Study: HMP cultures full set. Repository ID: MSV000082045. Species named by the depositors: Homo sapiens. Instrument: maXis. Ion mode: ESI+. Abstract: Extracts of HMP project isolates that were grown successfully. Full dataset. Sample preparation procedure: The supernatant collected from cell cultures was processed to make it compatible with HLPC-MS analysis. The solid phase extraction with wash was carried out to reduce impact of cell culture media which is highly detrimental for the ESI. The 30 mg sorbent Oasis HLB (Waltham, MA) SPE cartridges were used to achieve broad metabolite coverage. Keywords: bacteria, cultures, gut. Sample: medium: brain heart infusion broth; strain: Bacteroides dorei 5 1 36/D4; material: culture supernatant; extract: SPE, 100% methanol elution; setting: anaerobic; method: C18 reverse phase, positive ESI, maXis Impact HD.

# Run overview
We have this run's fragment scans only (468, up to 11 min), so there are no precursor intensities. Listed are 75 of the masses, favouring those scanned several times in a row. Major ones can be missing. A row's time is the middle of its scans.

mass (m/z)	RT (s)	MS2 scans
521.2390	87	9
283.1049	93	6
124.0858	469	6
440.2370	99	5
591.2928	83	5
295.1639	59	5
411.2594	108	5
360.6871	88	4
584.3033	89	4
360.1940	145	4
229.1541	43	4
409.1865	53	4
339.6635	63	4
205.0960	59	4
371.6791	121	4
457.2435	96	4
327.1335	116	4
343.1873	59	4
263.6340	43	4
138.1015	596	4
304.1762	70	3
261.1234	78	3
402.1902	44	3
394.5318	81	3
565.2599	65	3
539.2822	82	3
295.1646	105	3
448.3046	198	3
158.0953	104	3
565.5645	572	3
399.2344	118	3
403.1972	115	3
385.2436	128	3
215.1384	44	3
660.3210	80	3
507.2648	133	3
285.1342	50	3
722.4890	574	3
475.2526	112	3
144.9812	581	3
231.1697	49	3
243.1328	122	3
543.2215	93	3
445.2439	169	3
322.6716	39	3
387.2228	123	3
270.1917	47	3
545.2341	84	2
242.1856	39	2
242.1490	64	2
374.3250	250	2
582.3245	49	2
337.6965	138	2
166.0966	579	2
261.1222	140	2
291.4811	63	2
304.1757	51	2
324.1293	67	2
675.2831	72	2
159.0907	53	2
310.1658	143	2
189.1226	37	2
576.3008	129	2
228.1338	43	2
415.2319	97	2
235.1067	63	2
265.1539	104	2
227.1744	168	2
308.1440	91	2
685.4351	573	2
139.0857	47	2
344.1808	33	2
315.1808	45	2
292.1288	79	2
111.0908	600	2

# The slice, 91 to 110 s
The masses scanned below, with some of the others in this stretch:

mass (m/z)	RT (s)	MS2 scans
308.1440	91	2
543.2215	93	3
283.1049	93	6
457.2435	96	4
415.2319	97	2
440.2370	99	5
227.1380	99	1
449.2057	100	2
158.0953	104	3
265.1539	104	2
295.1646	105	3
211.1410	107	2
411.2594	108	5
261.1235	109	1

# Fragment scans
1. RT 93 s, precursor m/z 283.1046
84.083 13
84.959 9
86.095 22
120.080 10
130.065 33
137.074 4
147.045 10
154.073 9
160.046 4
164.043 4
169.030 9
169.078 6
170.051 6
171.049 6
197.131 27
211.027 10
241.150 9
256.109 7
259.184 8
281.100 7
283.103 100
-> Composition C14H16N2NaO3+; not identified further. Another ion of the same compound would help confirm this.

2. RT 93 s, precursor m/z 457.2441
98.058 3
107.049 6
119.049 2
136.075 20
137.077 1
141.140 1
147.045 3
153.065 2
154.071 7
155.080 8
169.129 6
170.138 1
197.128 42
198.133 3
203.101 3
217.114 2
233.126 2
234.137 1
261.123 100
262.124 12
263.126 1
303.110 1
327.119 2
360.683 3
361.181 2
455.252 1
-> [M+H]+ of C24H32N4O5; a weak lead is Mabetailiamide, CC(C)C1NC(=O)C2CCCN2C(=O)C(Cc2ccc(O)cc2)NC(=O)C2CCCN2C1=O or something close to it. Confidence 0.59.
Peaks: 261.123 C14H17N2O3+ (C10H16N2O2 lost); 197.128 C10H17N2O2+; 155.080 C7H11N2O2+; 154.071 C4H12NO5+; 136.075 C8H10NO+; 107.049 C7H7O+

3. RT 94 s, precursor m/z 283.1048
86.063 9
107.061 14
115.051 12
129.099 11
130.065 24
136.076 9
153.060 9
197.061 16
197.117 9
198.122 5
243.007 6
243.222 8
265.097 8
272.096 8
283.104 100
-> Composition C14H16N2NaO3+; not identified further. Another ion of the same compound would help confirm this.

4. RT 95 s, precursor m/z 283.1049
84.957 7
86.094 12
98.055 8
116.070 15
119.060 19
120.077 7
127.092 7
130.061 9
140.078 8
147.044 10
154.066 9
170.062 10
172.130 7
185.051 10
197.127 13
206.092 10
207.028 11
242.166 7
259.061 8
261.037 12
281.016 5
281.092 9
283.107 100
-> Composition C14H16N2NaO3+; not identified further. Another ion of the same compound would help confirm this.

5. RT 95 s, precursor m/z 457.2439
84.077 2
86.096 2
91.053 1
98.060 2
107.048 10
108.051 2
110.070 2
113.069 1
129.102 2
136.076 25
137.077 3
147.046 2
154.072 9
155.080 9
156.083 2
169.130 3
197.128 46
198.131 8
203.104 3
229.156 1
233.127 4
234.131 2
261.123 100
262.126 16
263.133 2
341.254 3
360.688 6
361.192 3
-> [M+H]+ of C24H32N4O5; a weak lead is Mabetailiamide, CC(C)C1NC(=O)C2CCCN2C(=O)C(Cc2ccc(O)cc2)NC(=O)C2CCCN2C1=O or something close to it. Confidence 0.59. Class: Carboxylic acids and derivatives.
Peaks: 261.123 C14H17N2O3+ (C10H16N2O2 lost); 197.128 C10H17N2O2+; 155.080 C7H11N2O2+; 136.076 C8H10NO+; 107.048 C7H7O+

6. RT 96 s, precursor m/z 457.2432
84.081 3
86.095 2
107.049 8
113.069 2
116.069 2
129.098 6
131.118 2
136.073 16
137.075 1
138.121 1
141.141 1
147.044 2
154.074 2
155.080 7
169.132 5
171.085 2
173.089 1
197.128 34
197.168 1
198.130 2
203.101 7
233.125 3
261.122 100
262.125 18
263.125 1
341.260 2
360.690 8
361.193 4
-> [M+H]+ of C24H32N4O5; a weak lead is Mabetailiamide, CC(C)C1NC(=O)C2CCCN2C(=O)C(Cc2ccc(O)cc2)NC(=O)C2CCCN2C1=O or something close to it. Confidence 0.58.
Peaks: 361.193 C23H25N2O2+; 261.122 C14H17N2O3+ (C10H16N2O2 lost); 203.101 C8H15N2O4+; 197.128 C10H17N2O2+; 169.132 C9H17N2O+; 155.080 C7H11N2O2+; 107.049 C7H7O+

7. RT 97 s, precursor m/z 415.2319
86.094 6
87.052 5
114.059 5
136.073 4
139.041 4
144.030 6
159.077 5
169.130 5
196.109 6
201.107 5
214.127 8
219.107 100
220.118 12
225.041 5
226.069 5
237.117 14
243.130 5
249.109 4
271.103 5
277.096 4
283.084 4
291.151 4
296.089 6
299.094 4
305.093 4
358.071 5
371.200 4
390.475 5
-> Ion formula probably C20H32N4NaO4+. Another ion of the same compound would help confirm this. Confidence 0.83.
Peaks: 271.103 C13H16N2NaO3+ (C7H16N2O lost); 249.109 C12H18NaO4+ (C8H14N4 lost); 243.130 C9H20N2NaO4+ (C11H12N2 lost); 219.107 C7H15N4O4+ (C13H17Na lost); 169.130 C7H18N2NaO+; 159.077 C9H12NaO+; 136.073 C6H11NNaO+

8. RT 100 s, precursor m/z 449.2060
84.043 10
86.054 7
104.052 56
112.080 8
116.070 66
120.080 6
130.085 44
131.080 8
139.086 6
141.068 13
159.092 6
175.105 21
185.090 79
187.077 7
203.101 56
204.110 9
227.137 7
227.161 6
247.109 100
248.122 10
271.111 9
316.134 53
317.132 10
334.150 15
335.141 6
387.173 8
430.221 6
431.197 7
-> Likely CSCCC(NC(=O)C(NC(=O)C(N)C(C)O)C(C)O)C(=O)N1CCCC1C(=O)O or a close isomer (C18H32N4O7S, [M+H]+). Confidence 0.76. Class: Carboxylic acids and derivatives.
Peaks: 431.197 C18H31N4O6S+ (H2O lost); 335.141 C17H23N2O3S+; 271.111 C12H19N2O3S+ (C6H14N2O4 lost); 247.109 C10H19N2O3S+; 227.137 C11H19N2O3+; 203.101 C8H15N2O4+; 187.077 C9H15O2S+; 185.090 C8H13N2O3+; 159.092 C10H11N2+; 139.086 C7H11N2O+; 131.080 C5H11N2O2+; 130.085 C6H12NO2+; 116.070 C5H10NO2+; 104.052 C4H10NS+

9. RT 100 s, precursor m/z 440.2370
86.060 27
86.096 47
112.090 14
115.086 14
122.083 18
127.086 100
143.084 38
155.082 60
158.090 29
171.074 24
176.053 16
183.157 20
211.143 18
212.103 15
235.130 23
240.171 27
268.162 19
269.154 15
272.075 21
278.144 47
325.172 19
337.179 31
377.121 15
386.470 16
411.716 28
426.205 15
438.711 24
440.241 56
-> Low-mass fragments fit 115.086 C5H11N2O+, 86.096 C5H12N+, 86.060 C4H8NO+. Often a marker: 86.096 (leucine or isoleucine immonium); isomers are possible.

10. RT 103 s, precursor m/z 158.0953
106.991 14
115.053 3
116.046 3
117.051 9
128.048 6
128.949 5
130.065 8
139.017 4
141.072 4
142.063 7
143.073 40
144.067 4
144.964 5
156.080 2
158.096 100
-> Ion formula probably C11H12N+. This scan alone may not settle the call. Confidence 0.63.
Peaks: 158.096 precursor; 143.073 C10H9N+•; 130.065 C9H8N+ (C2H4 lost); 128.048 C9H6N+ (C2H6 lost); 115.053 C9H7+ (C2H5N lost)
Possible structures for C11H11N [M+H]+ (probability): 2,6-Dimethylquinoline, Cc1ccc2nc(C)ccc2c1, p=10%; other, p=90%

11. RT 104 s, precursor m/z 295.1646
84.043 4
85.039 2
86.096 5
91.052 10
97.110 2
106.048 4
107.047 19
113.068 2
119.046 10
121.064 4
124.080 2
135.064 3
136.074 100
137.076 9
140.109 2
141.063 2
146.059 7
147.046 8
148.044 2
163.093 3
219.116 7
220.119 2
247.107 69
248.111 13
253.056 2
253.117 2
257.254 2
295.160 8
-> Ion C15H23N2O4+, likely [M+H]+ of C15H22N2O4; structure open. This scan alone may not settle the call. Confidence 0.78.
Peaks: 247.107 C13H15N2O3+; 146.059 C9H8NO+ (C6H15NO3 lost); 136.074 C8H10NO+ (C7H13NO3 lost); 86.096 C5H12N+
Possible structures for C15H22N2O4 [M+H]+ (probability): H-Tyr-Leu-OH, CC(C)CC(NC(=O)C(N)Cc1ccc(O)cc1)C(=O)O, p=8%; H-Tyr-Ile-OH, CCC(C)C(NC(=O)C(N)Cc1ccc(O)cc1)C(=O)O, p=7%; other, p=85%

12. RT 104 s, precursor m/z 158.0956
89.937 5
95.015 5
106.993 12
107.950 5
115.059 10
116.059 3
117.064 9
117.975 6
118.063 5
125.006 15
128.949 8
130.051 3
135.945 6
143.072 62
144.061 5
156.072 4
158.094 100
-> Formula candidates: C11H12N+ 0.16.

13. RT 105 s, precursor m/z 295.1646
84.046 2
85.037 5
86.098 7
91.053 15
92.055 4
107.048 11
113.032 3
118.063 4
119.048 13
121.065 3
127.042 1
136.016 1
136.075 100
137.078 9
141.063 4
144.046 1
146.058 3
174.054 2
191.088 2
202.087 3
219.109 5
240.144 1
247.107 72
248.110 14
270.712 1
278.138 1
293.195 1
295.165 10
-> Likely H-Tyr-Leu-OH, CC(C)CC(NC(=O)C(N)Cc1ccc(O)cc1)C(=O)O or a close isomer (C15H22N2O4, [M+H]+). Confidence 0.85.
Peaks: 295.165 precursor; 247.107 C13H15N2O3+; 136.075 C8H10NO+ (C7H13NO3 lost); 119.048 C8H7O+ (C7H16N2O3 lost); 107.048 C7H7O+ (C8H16N2O3 lost); 91.053 C7H7+

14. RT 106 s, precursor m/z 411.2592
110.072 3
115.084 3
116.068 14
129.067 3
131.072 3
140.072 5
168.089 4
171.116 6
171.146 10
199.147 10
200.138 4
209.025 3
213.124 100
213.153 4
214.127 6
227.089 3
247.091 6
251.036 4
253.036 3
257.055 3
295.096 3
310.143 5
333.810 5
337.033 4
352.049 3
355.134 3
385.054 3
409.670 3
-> Ion formula probably C20H35N4O5+. Confidence 0.61.
Peaks: 213.124 C10H17N2O3+ (C10H18N2O2 lost); 199.147 C15H19+; 171.116 C13H15+
Possible structures for C20H34N4O5 [M+H]+ (probability): CC(C)C(N)C(=O)NC(C(=O)N1CCCC1C(=O)N1CCCC1C(=O)O)C(C)C, p=38%; other, p=62%

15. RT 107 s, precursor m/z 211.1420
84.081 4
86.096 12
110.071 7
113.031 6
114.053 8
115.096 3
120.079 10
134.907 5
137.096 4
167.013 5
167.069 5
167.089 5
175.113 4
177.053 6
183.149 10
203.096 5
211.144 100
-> Low-mass fragments fit 86.096 C5H12N+, 84.081 C5H10N+. Often a marker: 86.096 (leucine or isoleucine immonium), 84.081 (lysine or pipecolate immonium); isomers are possible.

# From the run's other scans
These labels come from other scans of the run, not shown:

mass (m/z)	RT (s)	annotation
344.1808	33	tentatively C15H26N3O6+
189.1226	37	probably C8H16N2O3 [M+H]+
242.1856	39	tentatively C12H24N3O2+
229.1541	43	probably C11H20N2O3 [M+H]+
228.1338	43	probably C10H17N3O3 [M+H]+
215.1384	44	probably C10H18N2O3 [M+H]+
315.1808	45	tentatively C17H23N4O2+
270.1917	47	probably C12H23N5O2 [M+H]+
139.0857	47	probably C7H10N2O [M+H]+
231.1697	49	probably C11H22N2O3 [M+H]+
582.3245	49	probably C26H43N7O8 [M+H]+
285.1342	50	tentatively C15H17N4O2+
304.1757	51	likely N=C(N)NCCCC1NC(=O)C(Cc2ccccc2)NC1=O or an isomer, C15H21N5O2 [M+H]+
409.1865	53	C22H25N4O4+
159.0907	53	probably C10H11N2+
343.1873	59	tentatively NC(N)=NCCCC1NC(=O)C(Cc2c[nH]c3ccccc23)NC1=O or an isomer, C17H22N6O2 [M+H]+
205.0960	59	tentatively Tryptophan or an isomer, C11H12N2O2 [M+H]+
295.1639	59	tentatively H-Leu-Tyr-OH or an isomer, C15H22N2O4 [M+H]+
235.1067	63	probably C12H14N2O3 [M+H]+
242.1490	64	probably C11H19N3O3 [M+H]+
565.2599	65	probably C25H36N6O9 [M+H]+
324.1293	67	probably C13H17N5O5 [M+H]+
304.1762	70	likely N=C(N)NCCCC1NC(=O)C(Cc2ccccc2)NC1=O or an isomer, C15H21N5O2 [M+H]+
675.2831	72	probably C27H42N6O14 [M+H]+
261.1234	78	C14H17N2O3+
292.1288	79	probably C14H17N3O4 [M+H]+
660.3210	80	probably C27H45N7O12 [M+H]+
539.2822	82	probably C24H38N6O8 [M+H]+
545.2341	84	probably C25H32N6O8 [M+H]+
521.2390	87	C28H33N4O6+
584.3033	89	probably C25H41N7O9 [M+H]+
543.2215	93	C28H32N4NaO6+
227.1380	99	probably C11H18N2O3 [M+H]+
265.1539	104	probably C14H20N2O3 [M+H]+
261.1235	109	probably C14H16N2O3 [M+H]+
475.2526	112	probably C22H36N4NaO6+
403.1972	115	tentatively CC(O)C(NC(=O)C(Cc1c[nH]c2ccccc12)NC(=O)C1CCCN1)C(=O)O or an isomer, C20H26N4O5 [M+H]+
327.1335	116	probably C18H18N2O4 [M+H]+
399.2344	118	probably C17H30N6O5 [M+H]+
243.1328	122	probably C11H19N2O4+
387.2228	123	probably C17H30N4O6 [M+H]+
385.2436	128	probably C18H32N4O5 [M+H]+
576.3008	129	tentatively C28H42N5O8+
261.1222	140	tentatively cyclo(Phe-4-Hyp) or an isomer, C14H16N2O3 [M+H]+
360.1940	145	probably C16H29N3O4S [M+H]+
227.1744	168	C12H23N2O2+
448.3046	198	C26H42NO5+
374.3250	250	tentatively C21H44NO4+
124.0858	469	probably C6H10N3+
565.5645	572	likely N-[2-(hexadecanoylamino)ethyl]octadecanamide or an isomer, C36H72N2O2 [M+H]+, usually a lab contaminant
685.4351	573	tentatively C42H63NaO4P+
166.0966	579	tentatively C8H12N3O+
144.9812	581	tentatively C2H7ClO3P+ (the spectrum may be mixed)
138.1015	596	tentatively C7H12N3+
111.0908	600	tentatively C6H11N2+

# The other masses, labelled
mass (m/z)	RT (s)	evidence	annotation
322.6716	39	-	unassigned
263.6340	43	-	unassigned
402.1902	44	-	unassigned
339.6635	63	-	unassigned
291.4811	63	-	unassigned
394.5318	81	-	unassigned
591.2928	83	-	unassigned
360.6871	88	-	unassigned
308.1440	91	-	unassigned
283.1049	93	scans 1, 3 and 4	probably C14H16N2NaO3+
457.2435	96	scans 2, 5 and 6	tentatively Mabetailiamide or an isomer, C24H32N4O5 [M+H]+
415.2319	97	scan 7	tentatively C20H32N4NaO4+
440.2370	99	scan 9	unassigned
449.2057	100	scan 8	likely CSCCC(NC(=O)C(NC(=O)C(N)C(C)O)C(C)O)C(=O)N1CCCC1C(=O)O or an isomer, C18H32N4O7S [M+H]+
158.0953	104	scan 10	tentatively C11H12N+
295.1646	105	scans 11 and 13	likely H-Tyr-Leu-OH or an isomer, C15H22N2O4 [M+H]+
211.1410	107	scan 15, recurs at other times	unassigned (perhaps background, or a peak's tail)
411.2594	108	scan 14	tentatively C20H35N4O5+
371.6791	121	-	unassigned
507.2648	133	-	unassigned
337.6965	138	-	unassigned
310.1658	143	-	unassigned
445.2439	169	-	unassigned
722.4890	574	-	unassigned